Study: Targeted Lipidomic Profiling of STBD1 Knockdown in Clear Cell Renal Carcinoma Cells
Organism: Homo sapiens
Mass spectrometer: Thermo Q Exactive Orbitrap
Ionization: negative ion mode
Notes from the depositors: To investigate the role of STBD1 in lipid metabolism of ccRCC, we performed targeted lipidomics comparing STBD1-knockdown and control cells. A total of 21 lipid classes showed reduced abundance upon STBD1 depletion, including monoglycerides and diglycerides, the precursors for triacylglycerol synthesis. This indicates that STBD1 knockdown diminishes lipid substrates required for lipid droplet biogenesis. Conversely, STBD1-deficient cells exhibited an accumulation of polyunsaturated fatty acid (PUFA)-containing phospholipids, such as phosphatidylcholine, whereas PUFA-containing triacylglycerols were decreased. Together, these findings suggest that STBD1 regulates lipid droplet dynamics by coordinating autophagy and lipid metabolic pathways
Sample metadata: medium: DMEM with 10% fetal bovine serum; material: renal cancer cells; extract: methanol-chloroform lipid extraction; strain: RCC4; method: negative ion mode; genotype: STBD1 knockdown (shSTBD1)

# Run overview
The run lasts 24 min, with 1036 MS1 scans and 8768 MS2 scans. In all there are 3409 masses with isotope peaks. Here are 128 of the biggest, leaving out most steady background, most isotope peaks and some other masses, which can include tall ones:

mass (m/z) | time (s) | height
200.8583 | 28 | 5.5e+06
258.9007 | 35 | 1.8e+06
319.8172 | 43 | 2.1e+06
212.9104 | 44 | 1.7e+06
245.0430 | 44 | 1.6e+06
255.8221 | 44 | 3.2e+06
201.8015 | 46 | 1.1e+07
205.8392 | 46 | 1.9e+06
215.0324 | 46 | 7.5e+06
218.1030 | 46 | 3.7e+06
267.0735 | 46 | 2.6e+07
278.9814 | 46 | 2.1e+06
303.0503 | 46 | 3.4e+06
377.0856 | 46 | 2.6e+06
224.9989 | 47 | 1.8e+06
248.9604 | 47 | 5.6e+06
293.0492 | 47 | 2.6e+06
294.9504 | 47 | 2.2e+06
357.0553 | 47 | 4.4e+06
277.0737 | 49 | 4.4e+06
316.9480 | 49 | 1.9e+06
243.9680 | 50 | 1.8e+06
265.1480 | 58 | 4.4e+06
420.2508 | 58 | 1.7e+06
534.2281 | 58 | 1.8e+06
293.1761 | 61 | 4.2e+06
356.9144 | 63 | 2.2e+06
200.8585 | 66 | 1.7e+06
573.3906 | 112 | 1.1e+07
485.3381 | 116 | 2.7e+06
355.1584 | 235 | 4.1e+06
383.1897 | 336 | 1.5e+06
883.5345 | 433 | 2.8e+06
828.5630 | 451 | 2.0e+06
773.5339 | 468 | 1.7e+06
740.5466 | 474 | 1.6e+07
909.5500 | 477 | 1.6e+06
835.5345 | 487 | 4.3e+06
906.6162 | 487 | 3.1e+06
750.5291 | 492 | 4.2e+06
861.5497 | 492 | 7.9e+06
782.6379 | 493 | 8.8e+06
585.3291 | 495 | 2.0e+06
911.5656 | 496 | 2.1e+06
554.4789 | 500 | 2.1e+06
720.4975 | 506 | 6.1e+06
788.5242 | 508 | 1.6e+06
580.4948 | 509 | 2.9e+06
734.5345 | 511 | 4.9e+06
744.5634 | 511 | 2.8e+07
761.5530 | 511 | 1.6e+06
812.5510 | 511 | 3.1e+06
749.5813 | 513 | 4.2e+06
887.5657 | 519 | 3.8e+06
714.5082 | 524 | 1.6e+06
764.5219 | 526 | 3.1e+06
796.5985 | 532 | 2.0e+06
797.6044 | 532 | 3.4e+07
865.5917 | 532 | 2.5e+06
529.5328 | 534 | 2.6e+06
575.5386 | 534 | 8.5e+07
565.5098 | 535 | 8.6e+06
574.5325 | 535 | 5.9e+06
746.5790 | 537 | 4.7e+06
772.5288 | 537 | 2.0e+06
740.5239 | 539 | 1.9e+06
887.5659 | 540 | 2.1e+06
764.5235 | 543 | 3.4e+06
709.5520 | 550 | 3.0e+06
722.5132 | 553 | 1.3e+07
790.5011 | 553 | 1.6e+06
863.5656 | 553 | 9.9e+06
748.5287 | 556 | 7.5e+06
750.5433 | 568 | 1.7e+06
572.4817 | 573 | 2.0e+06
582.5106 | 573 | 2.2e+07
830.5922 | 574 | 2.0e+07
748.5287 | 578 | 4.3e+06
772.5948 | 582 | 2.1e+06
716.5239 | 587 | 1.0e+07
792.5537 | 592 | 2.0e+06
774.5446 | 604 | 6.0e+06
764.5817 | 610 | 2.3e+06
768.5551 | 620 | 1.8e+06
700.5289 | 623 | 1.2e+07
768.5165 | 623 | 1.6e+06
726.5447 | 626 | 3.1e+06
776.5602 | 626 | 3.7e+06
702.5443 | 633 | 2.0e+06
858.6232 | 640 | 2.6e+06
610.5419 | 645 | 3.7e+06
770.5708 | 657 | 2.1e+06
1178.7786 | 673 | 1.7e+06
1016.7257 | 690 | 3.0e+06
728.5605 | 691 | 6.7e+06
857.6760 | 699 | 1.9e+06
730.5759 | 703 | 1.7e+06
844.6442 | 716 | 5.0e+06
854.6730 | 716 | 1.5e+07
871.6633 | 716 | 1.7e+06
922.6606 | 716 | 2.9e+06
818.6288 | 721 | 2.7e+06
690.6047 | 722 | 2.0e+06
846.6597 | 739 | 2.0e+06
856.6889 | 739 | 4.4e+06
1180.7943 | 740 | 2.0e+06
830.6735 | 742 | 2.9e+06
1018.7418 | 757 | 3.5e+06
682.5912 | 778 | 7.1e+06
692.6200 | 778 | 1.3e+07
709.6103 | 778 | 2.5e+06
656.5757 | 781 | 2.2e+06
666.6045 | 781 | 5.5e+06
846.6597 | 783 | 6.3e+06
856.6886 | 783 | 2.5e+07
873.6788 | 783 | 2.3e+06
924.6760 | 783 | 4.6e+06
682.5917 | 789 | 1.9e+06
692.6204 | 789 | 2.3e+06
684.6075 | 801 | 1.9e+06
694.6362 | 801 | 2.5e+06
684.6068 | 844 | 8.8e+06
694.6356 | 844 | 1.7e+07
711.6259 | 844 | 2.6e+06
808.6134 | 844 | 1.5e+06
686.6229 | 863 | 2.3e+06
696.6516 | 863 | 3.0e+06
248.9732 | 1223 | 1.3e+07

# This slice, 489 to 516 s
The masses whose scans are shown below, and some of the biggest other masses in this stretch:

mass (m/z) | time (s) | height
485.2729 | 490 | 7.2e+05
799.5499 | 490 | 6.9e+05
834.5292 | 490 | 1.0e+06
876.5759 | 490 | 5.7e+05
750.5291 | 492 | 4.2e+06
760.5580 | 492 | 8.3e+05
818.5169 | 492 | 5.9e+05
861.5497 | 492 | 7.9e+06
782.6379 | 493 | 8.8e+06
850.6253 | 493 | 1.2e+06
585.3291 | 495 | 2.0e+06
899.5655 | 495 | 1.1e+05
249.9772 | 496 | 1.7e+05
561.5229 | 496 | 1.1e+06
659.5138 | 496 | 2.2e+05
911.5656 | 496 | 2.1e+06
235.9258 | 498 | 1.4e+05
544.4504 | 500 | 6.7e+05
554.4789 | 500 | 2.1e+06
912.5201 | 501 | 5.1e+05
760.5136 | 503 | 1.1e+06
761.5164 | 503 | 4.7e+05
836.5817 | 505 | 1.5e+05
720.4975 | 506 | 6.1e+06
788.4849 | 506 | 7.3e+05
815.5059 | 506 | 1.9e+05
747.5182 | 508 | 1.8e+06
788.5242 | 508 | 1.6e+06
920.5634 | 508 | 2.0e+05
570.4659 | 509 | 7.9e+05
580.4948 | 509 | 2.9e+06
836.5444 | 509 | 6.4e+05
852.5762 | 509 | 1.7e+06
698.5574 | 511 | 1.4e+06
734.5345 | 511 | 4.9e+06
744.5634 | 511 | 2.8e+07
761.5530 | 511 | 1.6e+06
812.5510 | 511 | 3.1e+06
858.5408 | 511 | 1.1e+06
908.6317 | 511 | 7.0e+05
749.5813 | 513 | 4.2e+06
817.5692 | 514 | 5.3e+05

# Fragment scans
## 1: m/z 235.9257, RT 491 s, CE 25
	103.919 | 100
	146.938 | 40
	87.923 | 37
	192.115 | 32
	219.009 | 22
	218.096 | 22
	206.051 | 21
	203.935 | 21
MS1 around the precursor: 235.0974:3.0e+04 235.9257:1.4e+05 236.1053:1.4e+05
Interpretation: Reads as inorganic or metal-containing ion.

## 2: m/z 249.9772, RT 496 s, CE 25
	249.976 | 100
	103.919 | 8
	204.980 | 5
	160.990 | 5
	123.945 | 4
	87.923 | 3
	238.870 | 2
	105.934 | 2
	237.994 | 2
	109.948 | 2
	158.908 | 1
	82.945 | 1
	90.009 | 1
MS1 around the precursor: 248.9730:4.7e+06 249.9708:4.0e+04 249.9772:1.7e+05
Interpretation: Reads as inorganic or metal-containing ion.

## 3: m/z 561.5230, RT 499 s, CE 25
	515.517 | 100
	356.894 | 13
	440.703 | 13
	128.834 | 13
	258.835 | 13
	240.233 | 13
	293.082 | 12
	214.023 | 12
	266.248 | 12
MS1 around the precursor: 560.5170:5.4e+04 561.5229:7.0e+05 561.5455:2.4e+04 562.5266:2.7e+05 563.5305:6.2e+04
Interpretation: Reads as inorganic or metal-containing ion.

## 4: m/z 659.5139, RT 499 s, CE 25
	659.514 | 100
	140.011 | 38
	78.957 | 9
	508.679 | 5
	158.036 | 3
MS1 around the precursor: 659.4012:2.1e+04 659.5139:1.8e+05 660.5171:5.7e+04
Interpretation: C36H72N2O6P-; most likely C36H73N2O6P as [M-H]-. No structure assigned. Likely class: Organic phosphoric acids and derivatives.
Fragment ions:
- 140.011 C2H7NO4P-
- 659.514 C36H72N2O6P- precursor

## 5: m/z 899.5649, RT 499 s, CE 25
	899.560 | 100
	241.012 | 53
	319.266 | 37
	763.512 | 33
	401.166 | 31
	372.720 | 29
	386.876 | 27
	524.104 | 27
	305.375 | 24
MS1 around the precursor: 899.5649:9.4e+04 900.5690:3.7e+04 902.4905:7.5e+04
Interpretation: Ion formula C48H84O13P-; adduct and structure open. A better scan would help confirm this.

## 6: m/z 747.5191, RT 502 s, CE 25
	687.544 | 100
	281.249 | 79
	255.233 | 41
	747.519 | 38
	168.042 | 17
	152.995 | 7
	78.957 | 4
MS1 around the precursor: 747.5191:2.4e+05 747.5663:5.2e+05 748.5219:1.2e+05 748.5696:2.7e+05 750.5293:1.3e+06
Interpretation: Ion formula C40H76O10P-; adduct and structure open. The spectrum may be mixed.
Fragment ions:
- 152.995 C3H6O5P-
- 168.042 C8H8O4-•
- 255.233 C16H31O2-
- 281.249 C18H33O2-
- 747.519 C40H76O10P- precursor

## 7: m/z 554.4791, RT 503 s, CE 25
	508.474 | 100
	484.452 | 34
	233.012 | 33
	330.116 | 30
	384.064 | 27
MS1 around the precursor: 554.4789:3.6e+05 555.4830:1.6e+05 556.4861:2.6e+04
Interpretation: Ion formula C33H64NO5-; adduct and structure open.

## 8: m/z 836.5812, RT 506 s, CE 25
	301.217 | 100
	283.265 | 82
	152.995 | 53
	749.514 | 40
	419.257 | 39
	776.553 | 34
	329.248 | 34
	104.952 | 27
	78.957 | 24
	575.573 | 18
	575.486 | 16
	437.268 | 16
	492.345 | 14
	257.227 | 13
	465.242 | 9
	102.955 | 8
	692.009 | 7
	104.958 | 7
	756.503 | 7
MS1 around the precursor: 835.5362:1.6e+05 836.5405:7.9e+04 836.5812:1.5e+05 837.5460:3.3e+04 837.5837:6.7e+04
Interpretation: C47H83NO9P-; most likely C46H82NO7P as [M+HCOO]-. No structure assigned. Likely class: Glycerophospholipids. A better scan would help confirm this.
Fragment ions:
- 152.995 C3H6O5P-
- 257.227 C19H29-
- 283.265 C18H35O2-
- 301.217 C20H29O2-
- 329.248 C22H33O2-
- 419.257 C21H40O6P-
- 437.268 C28H37O4-
- 465.242 C25H38O6P-
- 492.345 C25H51NO6P-
- 749.514 C43H74O8P- (C4H9NO lost)

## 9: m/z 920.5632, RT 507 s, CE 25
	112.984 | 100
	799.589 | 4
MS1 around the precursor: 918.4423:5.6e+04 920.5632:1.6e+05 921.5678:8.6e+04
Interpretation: Ion formula C48H84NNaO12P-; adduct and structure open. This ion alone may not settle the call.

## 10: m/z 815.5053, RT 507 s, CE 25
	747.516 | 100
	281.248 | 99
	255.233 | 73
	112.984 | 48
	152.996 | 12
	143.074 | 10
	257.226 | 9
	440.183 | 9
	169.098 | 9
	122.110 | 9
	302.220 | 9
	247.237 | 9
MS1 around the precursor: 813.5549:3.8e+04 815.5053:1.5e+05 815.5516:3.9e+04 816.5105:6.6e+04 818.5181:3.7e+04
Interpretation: Tentative composition C41H77NaO12P-.
Fragment ions:
- 255.233 C16H31O2-
- 281.248 C18H33O2-

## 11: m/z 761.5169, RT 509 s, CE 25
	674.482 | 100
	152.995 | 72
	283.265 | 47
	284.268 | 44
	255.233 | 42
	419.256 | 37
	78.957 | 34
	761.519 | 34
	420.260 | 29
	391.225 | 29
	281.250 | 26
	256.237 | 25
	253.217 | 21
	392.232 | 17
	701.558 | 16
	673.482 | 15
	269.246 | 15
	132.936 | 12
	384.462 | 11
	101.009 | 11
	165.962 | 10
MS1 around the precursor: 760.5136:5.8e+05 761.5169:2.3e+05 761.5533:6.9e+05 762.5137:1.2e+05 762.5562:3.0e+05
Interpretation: Ion formula C40H75NO10P-; adduct and structure open. What was isolated is the M+1 isotope of that ion. The spectrum may be mixed.

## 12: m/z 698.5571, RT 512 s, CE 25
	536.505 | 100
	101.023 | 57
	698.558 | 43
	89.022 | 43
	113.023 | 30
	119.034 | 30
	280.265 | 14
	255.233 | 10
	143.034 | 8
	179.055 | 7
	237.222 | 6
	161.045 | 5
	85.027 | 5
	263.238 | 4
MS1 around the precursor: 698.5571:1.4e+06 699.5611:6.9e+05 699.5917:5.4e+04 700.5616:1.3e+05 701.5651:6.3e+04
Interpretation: C40H76NO8-; most likely C40H77NO8 as [M-H]-. No structure assigned.

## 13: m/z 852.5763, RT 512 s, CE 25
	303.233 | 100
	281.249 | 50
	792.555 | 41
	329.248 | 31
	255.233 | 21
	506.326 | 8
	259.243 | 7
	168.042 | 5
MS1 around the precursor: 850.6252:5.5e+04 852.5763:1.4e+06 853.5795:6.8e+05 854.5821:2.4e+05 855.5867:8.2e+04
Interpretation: [M+HCOO]- of PC 38:5, C46H82NO8P (rule-based lipid annotation).
Fragment ions:
- 168.042 C4H11NO4P-
- 255.233 C16H31O2-
- 259.243 C19H31-
- 281.249 C18H33O2-
- 303.233 C20H31O2-
- 329.248 C22H33O2-
- 506.326 C25H49NO7P-
- 792.555 C45H79NO8P- (C2H4O2 lost)

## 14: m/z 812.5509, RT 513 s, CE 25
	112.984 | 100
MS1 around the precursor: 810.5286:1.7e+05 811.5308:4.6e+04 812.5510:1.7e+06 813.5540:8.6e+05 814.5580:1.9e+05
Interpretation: Elutes with scan 12, and the two masses fit one molecule, C40H77NO8, as [M-H]- there and [M+CF3COO]- here. Going by this scan only: Tentative composition C42H79NNaO12-. This ion alone may not settle the call.

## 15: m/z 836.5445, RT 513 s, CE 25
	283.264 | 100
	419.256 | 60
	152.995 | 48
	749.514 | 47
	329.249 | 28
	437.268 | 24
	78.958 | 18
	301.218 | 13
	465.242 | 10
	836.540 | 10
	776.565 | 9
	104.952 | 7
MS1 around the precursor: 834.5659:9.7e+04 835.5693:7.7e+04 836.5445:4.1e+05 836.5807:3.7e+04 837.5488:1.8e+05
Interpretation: The fragments point to phosphatidylserine: PS 18:0_22:5, C46H80NO10P, [M-H]-.
Fragment ions:
- 152.995 C3H6O5P-
- 283.264 C18H35O2-
- 301.218 C20H29O2-
- 329.249 C22H33O2-
- 419.256 C21H40O6P-
- 437.268 C21H42O7P-
- 749.514 C43H74O8P- (C3H5NO2 lost)
- 836.540 C46H79NO10P- precursor

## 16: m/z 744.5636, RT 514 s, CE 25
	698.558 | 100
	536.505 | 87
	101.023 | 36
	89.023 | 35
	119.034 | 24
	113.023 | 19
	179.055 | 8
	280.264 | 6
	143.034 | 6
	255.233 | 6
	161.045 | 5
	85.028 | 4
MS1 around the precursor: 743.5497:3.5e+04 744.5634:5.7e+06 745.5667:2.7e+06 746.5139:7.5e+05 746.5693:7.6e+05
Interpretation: Comes out with scan 12, and the two masses fit one molecule, C40H77NO8, as [M-H]- there and [M+HCOO]- here. That would make the ion C41H78NO10-.
Fragment ions:
- 143.034 C6H7O4-
- 161.045 C6H9O5-
- 255.233 C16H31O2-
- 280.264 C18H34NO-
- 536.505 C34H66NO3-
- 698.558 C40H76NO8- (CH2O2 lost)

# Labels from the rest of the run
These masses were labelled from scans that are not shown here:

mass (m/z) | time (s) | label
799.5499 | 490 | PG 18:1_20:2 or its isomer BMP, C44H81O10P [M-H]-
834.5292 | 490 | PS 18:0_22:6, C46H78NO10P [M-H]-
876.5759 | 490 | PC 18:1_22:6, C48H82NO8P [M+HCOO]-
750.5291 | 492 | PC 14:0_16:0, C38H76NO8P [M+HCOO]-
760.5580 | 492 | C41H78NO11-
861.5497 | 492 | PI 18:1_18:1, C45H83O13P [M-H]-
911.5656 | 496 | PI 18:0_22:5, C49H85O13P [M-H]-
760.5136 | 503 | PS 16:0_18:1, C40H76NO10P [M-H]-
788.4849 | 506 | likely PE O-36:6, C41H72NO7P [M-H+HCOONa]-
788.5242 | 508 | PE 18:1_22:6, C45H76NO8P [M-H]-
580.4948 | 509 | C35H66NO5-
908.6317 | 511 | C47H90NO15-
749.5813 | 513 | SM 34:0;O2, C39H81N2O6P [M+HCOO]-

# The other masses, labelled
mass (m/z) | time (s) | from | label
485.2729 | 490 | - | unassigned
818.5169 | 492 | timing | probably [M+HCOO+HCOONa]- of the molecule that gives 750.5291 (PC 14:0_16:0)
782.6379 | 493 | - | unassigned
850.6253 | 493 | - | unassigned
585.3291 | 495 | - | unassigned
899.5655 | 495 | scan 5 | probably C48H84O13P-
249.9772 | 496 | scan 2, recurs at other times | probably an inorganic or metal-containing ion (perhaps background, or a peak's tail)
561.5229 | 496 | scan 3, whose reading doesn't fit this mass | unassigned
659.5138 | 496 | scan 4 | probably C36H73N2O6P [M-H]-
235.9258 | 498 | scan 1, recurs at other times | probably an inorganic or metal-containing ion (perhaps background, or a peak's tail)
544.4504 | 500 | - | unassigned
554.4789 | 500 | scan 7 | probably C33H64NO5-
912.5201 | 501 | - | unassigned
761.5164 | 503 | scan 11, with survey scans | probably an isotope peak of 760.5136
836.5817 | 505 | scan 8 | probably C46H82NO7P [M+HCOO]-
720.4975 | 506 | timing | probably [M-H]- of the molecule that gives 788.4849 (likely PE O-36:6)
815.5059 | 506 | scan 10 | tentatively C41H77NaO12P-
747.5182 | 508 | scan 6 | C40H76O10P- (the spectrum may be mixed)
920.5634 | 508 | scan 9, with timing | probably [M+HCOO+HCOONa]- of the molecule that gives 852.5762 (PC 38:5)
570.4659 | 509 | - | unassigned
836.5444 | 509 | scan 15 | PS 18:0_22:5, C46H80NO10P [M-H]-
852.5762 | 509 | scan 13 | PC 38:5, C46H82NO8P [M+HCOO]-
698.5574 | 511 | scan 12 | probably C40H77NO8 [M-H]-
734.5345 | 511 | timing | probably [M+Cl]- of the molecule that gives 698.5574 (C40H77NO8)
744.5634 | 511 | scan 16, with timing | probably [M+HCOO]- of the molecule that gives 698.5574 (C40H77NO8)
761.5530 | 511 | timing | probably [M+NO3]- of the molecule that gives 698.5574 (C40H77NO8)
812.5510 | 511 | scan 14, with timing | tentatively C42H79NNaO12-, though it may just be [M+CF3COO]- of the molecule that gives 698.5574 (C40H77NO8)
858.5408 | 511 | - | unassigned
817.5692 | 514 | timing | probably [M+HCOO+HCOONa]- of the molecule that gives 749.5813 (SM 34:0;O2)

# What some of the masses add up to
- At 492 s, 2 masses probably come from one molecule, PC 14:0_16:0 (C38H76NO8P): 750.5291 [M+HCOO]- and 818.5169 [M+HCOO+HCOONa]-.
- At 506 s, 2 masses probably come from one molecule, likely PE O-36:6 (C41H72NO7P): 788.4849 [M-H+HCOONa]- and 720.4975 [M-H]-.
- At 509 s, 2 masses probably come from one molecule, PC 38:5 (C46H82NO8P): 852.5762 [M+HCOO]- and 920.5634 [M+HCOO+HCOONa]-.
- At 511 s, 4 masses probably come from one molecule, C40H77NO8: 698.5574 [M-H]-, 744.5634 [M+HCOO]-, 734.5345 [M+Cl]- and 761.5530 [M+NO3]-.
- At 513 s, 2 masses probably come from one molecule, SM 34:0;O2 (C39H81N2O6P): 749.5813 [M+HCOO]- and 817.5692 [M+HCOO+HCOONa]-.